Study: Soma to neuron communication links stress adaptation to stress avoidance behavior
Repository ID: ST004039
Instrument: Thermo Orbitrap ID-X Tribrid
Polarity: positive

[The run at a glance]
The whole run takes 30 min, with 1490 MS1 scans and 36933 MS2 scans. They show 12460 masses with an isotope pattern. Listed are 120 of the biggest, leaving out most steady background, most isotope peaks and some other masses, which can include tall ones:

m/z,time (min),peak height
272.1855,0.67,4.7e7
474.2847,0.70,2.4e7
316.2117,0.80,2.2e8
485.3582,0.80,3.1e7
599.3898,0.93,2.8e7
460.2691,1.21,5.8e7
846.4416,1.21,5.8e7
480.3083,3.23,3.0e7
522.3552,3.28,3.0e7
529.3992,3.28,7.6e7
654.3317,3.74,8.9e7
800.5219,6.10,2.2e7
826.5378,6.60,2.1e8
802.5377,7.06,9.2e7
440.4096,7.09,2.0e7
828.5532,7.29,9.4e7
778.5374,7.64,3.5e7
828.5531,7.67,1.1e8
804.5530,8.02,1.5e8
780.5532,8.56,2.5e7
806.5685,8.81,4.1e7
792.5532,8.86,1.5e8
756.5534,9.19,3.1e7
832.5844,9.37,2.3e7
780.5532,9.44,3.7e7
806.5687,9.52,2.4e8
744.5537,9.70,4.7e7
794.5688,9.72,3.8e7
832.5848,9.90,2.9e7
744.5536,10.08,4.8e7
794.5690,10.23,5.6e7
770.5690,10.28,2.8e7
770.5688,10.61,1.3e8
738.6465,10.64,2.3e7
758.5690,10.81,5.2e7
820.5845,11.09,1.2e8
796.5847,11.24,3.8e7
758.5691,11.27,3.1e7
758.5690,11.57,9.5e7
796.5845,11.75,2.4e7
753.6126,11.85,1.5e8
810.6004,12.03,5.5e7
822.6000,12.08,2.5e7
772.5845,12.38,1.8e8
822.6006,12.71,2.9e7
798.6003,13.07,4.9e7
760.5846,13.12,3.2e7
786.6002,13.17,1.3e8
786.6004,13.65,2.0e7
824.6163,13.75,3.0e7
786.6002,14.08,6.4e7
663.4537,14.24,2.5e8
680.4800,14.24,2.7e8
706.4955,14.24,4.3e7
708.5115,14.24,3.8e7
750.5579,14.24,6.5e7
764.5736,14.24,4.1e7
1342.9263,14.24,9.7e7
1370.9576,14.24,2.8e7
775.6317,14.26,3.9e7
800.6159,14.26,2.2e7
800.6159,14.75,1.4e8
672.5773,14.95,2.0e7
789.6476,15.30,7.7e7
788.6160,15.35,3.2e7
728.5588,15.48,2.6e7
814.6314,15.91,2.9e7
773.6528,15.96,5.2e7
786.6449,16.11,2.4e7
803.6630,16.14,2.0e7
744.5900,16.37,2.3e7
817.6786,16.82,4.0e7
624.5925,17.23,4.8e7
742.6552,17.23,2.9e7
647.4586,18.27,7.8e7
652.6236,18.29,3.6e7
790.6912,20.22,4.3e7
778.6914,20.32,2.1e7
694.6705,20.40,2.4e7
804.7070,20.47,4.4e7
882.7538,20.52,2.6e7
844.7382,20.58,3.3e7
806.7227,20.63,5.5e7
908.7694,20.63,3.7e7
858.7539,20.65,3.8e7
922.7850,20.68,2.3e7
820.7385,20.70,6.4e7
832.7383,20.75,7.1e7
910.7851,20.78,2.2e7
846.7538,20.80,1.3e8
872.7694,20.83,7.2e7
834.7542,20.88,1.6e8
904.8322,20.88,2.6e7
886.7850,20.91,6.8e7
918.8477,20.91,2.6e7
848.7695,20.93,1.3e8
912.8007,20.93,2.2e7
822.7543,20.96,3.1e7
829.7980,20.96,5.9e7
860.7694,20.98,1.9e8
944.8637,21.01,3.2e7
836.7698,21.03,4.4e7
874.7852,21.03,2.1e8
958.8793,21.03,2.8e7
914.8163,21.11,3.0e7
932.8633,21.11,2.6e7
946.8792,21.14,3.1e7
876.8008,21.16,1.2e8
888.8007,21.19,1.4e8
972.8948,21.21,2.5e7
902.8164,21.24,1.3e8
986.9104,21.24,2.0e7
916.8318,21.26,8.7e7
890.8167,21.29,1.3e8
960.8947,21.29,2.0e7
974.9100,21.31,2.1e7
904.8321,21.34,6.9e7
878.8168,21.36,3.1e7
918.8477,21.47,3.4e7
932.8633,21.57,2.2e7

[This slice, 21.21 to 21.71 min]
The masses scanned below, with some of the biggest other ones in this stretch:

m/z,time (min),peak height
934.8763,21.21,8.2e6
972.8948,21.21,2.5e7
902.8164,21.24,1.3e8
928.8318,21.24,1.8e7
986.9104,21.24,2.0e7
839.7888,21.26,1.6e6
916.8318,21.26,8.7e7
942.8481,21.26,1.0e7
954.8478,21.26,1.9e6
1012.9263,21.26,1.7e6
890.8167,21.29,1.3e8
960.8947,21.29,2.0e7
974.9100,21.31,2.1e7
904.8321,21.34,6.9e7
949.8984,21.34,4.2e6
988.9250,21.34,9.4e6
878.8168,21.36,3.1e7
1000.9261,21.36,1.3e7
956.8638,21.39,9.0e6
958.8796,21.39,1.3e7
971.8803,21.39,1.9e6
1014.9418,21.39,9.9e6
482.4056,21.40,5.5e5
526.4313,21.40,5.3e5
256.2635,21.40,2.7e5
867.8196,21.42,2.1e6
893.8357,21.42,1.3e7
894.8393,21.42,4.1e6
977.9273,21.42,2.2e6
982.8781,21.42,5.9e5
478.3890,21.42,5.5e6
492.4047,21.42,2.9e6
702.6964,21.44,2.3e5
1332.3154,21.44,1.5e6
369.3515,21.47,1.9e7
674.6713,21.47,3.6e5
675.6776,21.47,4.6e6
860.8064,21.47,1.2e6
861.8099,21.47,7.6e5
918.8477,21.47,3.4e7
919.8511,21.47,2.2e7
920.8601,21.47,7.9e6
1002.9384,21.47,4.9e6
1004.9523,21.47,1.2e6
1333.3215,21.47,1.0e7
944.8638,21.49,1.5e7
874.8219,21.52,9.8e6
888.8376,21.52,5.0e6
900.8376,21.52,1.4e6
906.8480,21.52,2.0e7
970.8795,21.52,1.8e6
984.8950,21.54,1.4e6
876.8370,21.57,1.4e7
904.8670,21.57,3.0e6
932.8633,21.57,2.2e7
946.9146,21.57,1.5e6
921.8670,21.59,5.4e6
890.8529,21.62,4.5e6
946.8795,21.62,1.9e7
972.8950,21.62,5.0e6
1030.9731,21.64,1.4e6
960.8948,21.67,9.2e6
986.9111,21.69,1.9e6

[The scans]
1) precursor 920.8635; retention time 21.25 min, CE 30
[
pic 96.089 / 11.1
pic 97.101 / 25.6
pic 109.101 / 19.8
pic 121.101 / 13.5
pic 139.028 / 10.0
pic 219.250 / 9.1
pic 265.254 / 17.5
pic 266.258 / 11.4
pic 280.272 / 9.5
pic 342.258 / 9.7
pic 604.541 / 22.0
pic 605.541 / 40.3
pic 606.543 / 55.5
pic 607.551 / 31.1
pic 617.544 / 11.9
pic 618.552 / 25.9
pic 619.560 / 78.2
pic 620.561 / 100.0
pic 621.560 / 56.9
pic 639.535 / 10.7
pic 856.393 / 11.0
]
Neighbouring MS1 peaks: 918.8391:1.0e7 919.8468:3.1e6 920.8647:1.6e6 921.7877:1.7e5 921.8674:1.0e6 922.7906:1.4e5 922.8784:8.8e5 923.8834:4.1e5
Composition C58H114NO6+; not identified further.

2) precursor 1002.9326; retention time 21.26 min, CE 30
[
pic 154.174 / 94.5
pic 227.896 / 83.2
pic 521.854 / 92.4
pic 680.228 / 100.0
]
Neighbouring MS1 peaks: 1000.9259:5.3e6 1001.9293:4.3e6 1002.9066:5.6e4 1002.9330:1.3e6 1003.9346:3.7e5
Best ion formula, uncertain: C64H122NO6+. The selected precursor is its M+2 isotope peak.

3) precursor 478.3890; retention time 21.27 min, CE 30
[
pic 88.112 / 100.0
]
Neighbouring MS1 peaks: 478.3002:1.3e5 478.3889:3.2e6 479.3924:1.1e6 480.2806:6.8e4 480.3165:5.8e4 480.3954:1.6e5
Composition C29H52NO4+; not identified further. (p = 0.94)

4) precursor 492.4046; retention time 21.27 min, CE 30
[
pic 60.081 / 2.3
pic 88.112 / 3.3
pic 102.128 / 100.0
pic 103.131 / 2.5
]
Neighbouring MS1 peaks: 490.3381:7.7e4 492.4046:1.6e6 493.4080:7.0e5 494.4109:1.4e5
Best ion formula, uncertain: C30H54NO4+. (p = 0.65)

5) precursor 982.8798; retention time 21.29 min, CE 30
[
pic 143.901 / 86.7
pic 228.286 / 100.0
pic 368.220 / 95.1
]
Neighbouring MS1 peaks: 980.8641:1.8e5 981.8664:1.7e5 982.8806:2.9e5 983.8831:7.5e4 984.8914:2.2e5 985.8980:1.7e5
Best ion formula, uncertain: C63H116NO6+. Much of the strong signal is not assigned to this ion.

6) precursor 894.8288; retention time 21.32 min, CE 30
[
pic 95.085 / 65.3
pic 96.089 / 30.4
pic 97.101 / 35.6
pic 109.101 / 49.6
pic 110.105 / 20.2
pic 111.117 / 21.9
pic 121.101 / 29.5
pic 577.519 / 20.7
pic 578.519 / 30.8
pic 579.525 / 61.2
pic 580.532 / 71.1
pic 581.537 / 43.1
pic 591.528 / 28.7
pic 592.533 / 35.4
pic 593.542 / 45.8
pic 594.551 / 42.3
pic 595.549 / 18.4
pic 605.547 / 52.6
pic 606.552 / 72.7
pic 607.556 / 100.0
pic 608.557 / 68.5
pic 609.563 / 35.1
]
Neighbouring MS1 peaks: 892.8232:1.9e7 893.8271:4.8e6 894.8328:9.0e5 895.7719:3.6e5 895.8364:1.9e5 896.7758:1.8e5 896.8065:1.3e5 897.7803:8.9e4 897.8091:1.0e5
Best ion formula, uncertain: C56H110NO6+. The selected precursor is its M+2 isotope peak.

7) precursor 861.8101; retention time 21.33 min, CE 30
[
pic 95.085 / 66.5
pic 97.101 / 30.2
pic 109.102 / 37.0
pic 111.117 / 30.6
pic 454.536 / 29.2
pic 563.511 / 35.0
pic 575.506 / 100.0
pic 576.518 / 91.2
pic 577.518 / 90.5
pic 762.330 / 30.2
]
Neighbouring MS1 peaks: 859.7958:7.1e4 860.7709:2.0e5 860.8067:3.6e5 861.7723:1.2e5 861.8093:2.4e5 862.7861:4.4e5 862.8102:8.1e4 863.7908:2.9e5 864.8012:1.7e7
Best ion formula, uncertain: C55H106NO5+. The selected precursor is its M+1 isotope peak.

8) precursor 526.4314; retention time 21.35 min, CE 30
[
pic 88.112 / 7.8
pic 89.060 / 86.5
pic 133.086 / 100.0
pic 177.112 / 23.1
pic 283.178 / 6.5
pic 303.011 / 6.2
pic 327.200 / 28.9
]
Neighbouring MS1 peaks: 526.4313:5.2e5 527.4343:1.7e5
Ion C27H60NO8+, likely [M+NH4]+ of C27H56O8; structure open. (p = 0.98). Likely class: Organooxygen compounds.
Candidates for C27H56O8 [M+NH4]+, with the chance of each: 19% CCCCCCCCCCCCCOCCOCCOCCOCCOCCOCCOCCO | 10% CCCCCCCCCCCC(C)OCCOCCOCCOCCOCCOCCOCCO (in silico) | 71% other

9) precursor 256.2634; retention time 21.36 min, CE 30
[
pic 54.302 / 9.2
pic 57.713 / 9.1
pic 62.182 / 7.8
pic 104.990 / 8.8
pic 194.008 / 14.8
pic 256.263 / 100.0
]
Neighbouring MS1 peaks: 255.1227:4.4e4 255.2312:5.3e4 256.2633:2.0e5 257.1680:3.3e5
Best ion formula, uncertain: C16H34NO+. May be an in-source fragment.

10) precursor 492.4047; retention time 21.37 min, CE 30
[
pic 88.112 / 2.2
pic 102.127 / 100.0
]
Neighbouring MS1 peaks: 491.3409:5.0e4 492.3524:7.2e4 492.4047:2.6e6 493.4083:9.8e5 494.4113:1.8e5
Best ion formula, uncertain: C30H54NO4+. (p = 0.65)

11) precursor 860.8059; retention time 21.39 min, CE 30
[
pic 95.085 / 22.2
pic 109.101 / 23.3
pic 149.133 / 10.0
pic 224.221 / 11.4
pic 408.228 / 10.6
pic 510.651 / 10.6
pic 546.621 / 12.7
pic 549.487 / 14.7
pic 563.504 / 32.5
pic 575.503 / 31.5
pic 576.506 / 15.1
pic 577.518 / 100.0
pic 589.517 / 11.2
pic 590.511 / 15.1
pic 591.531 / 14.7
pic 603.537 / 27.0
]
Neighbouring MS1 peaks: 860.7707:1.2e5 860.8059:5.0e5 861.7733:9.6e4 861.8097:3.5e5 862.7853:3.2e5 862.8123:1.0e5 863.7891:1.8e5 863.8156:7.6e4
Assigned ions: 577.518 C37H69O4+, 575.503 C37H67O4+, 109.101 C8H13+, 95.085 C7H11+. Ion C55H106NO5+, likely [M+NH4]+ of C55H102O5; structure open. (p = 1.00)

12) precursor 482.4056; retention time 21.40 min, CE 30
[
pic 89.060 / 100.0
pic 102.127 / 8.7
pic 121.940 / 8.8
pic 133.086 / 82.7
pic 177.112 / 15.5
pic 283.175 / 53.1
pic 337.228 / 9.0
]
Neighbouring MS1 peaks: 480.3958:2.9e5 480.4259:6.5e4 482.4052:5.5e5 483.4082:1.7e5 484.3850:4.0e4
Ion C25H56NO7+, likely [M+NH4]+ of C25H52O7; structure open. (p = 0.93).
Candidates for C25H52O7 [M+NH4]+, with the chance of each: 28% CCCCCCCCCCCCCOCCOCCOCCOCCOCCOCCO | 6% CCCCCCCCCCCC(C)OCCOCCOCCOCCOCCOCCO (in silico) | 66% other

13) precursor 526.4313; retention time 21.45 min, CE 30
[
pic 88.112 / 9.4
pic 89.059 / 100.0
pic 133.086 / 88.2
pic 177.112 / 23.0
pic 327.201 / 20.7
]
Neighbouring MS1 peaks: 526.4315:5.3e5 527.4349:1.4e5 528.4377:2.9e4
Ion C27H60NO8+, likely [M+NH4]+ of C27H56O8; structure open. (p = 0.98).
Candidates for C27H56O8 [M+NH4]+, with the chance of each: 19% CCCCCCCCCCCCCOCCOCCOCCOCCOCCOCCOCCO | 10% CCCCCCCCCCCC(C)OCCOCCOCCOCCOCCOCCOCCO (in silico) | 71% other

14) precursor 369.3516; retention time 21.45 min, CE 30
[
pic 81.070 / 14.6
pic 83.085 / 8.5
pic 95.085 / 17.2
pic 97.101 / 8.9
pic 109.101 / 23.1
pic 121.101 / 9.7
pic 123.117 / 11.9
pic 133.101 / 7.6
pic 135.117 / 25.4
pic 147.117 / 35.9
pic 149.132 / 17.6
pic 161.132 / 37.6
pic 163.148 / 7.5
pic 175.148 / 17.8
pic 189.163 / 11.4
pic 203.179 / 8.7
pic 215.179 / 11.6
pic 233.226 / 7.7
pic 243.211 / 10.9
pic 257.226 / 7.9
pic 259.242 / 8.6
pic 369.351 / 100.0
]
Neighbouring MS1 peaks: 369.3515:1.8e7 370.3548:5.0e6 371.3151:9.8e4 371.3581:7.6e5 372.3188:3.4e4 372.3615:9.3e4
Fragment formulas: 161.132 C12H17+, 147.117 C11H15+, 135.117 C10H15+, 109.101 C8H13+. Composition C27H45+; not identified further. (p = 1.00) Likely class: Steroids and steroid derivatives.

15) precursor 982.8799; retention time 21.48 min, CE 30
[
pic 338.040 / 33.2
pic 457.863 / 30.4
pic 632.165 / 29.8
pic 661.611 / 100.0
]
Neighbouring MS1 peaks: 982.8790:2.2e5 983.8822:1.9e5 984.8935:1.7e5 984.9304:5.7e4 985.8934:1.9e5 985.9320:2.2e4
Ion C63H116NO6+, likely [M+NH4]+ of C63H112O6; structure open. (p = 0.72)

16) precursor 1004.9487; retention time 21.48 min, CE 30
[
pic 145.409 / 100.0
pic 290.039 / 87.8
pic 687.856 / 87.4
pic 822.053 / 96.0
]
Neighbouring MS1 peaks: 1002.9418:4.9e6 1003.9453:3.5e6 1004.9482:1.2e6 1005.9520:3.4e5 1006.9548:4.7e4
Best ion formula, uncertain: C64H124NO6+. The selected precursor is its M+2 isotope peak.

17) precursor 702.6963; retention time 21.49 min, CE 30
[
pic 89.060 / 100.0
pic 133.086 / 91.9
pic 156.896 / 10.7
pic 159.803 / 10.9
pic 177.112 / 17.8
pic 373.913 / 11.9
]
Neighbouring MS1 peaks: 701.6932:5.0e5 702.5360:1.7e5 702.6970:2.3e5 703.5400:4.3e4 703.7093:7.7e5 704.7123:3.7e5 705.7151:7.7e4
Small ions: 133.086 C6H13O3+, 89.060 C4H9O2+. Commonly read as 133.086 (polyethylene glycol unit), 89.060 (polyethylene glycol unit), though other structures fit. No confident formula. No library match.

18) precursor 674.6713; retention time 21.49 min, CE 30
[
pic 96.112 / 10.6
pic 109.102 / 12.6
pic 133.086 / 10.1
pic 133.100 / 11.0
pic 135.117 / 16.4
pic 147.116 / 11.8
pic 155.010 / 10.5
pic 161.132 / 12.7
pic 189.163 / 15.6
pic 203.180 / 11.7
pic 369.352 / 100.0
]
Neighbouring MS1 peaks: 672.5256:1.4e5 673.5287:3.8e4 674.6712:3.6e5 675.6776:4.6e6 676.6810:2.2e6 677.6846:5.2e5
Small ions: 161.132 C12H17+, 147.116 C11H15+, 135.117 C10H15+, 133.086 C6H13O3+. No confident formula. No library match.

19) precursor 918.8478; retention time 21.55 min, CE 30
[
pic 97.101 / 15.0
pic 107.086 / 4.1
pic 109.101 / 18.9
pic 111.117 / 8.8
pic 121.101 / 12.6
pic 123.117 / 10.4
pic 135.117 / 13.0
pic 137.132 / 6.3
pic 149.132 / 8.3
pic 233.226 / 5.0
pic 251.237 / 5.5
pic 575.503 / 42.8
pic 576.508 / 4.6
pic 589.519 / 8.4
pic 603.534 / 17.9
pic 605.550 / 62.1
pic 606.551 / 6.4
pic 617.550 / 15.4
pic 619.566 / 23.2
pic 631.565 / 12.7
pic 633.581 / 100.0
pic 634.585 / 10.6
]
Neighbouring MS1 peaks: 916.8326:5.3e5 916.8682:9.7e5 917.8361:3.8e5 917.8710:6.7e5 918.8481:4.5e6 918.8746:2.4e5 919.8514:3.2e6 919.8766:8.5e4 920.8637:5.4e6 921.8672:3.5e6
Peaks explained: 633.581 C41H77O4+, 605.550 C39H73O4+. [M+NH4]+ of TG 55:2, C58H108O6 (rule-based lipid annotation). Only the total of carbons and double bonds is known.

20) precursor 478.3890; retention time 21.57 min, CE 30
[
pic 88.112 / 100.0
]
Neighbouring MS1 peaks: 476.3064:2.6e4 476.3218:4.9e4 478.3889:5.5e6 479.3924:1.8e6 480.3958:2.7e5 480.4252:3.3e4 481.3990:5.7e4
Composition C29H52NO4+; not identified further. (p = 0.91) Likely class: Steroids and steroid derivatives. A better scan would help confirm this.

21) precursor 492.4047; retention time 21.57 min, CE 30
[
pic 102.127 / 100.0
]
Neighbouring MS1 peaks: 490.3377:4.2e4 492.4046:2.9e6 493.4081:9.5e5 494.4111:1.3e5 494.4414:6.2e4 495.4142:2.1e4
Best ion formula, uncertain: C30H54NO4+. (p = 0.78)

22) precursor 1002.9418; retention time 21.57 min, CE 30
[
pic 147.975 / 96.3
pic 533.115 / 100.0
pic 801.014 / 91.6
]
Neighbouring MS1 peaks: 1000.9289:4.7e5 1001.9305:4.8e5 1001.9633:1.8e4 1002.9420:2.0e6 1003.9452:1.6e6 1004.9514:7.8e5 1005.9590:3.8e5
Best ion formula, uncertain: C64H124NO6+. A better scan would help confirm this. Much of the strong signal is not assigned to this ion.

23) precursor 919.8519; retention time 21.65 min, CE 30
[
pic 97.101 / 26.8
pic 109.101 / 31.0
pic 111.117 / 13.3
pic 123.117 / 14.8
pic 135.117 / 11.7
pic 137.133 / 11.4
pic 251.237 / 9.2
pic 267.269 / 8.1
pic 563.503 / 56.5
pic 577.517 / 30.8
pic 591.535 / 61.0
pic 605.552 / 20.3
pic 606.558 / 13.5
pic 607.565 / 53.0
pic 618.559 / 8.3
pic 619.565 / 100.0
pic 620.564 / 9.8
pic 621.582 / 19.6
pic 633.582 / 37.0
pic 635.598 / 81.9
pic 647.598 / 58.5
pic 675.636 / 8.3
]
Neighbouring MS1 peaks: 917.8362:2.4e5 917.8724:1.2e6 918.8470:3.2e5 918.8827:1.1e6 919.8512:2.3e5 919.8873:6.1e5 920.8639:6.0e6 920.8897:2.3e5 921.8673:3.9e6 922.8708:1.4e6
Best ion formula, uncertain: C58H112NO6+. The spectrum may be mixed.

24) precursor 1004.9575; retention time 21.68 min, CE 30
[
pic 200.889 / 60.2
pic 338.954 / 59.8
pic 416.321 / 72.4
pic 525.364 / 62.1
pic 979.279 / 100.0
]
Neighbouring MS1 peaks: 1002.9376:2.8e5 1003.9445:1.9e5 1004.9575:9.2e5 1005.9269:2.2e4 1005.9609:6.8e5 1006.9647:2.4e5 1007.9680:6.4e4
Best ion formula, uncertain: C64H126NO6+. A better scan would help confirm this. Much of the strong signal is not assigned to this ion.

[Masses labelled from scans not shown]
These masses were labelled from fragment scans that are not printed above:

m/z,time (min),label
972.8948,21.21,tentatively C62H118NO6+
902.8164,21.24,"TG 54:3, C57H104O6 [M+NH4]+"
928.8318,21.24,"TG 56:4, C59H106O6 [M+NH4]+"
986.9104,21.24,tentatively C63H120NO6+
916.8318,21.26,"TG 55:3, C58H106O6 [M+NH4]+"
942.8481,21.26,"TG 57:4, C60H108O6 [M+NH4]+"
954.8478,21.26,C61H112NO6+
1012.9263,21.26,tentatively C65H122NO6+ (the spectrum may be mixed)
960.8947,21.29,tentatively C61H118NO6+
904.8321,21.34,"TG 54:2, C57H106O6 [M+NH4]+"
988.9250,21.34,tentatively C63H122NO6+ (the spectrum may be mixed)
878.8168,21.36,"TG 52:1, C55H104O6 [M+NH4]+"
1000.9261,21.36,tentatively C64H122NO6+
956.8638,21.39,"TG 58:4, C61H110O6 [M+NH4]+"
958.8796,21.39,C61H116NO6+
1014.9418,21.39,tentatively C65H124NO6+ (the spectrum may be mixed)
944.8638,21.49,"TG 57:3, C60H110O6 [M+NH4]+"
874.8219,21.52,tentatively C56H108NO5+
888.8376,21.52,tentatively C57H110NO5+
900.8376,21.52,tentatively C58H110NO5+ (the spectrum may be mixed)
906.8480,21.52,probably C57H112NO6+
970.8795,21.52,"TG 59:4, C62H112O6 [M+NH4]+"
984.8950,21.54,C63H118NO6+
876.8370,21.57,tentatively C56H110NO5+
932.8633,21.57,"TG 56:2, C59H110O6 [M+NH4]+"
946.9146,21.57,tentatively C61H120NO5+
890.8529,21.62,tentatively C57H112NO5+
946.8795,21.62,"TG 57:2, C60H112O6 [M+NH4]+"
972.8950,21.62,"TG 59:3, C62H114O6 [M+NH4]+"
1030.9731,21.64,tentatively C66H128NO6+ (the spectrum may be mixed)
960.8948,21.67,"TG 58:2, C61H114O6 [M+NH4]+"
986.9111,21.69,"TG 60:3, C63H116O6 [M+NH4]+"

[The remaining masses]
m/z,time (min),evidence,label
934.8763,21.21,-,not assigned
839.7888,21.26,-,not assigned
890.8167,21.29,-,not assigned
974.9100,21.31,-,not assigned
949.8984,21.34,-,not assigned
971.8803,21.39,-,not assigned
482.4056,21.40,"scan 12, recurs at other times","probably C25H52O7 [M+NH4]+ (perhaps background, or a peak's tail)"
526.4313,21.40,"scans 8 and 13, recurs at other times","probably C27H56O8 [M+NH4]+ (perhaps background, or a peak's tail)"
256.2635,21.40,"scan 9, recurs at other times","tentatively C16H34NO+ (perhaps background, or a peak's tail)"
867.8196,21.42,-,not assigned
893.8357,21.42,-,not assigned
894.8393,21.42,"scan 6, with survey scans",probably an isotope peak of 893.8357
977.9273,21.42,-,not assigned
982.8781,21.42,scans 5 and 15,probably C63H112O6 [M+NH4]+
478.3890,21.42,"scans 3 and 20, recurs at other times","C29H52NO4+ (perhaps background, or a peak's tail)"
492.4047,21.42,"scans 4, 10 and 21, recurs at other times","tentatively C30H54NO4+ (perhaps background, or a peak's tail)"
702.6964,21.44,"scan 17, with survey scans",probably an isotope peak of 701.6933
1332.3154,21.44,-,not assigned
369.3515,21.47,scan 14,C27H45+
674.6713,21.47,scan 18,not assigned
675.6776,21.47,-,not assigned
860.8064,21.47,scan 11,probably C55H102O5 [M+NH4]+
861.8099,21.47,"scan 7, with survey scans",probably an isotope peak of 860.8064
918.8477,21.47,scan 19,"TG 55:2, C58H108O6 [M+NH4]+"
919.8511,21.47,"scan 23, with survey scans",probably an isotope peak of 918.8477
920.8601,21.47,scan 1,probably C58H114NO6+
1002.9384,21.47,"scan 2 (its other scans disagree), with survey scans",probably an isotope peak of 1000.9261
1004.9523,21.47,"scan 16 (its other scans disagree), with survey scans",probably an isotope peak of 1003.9448
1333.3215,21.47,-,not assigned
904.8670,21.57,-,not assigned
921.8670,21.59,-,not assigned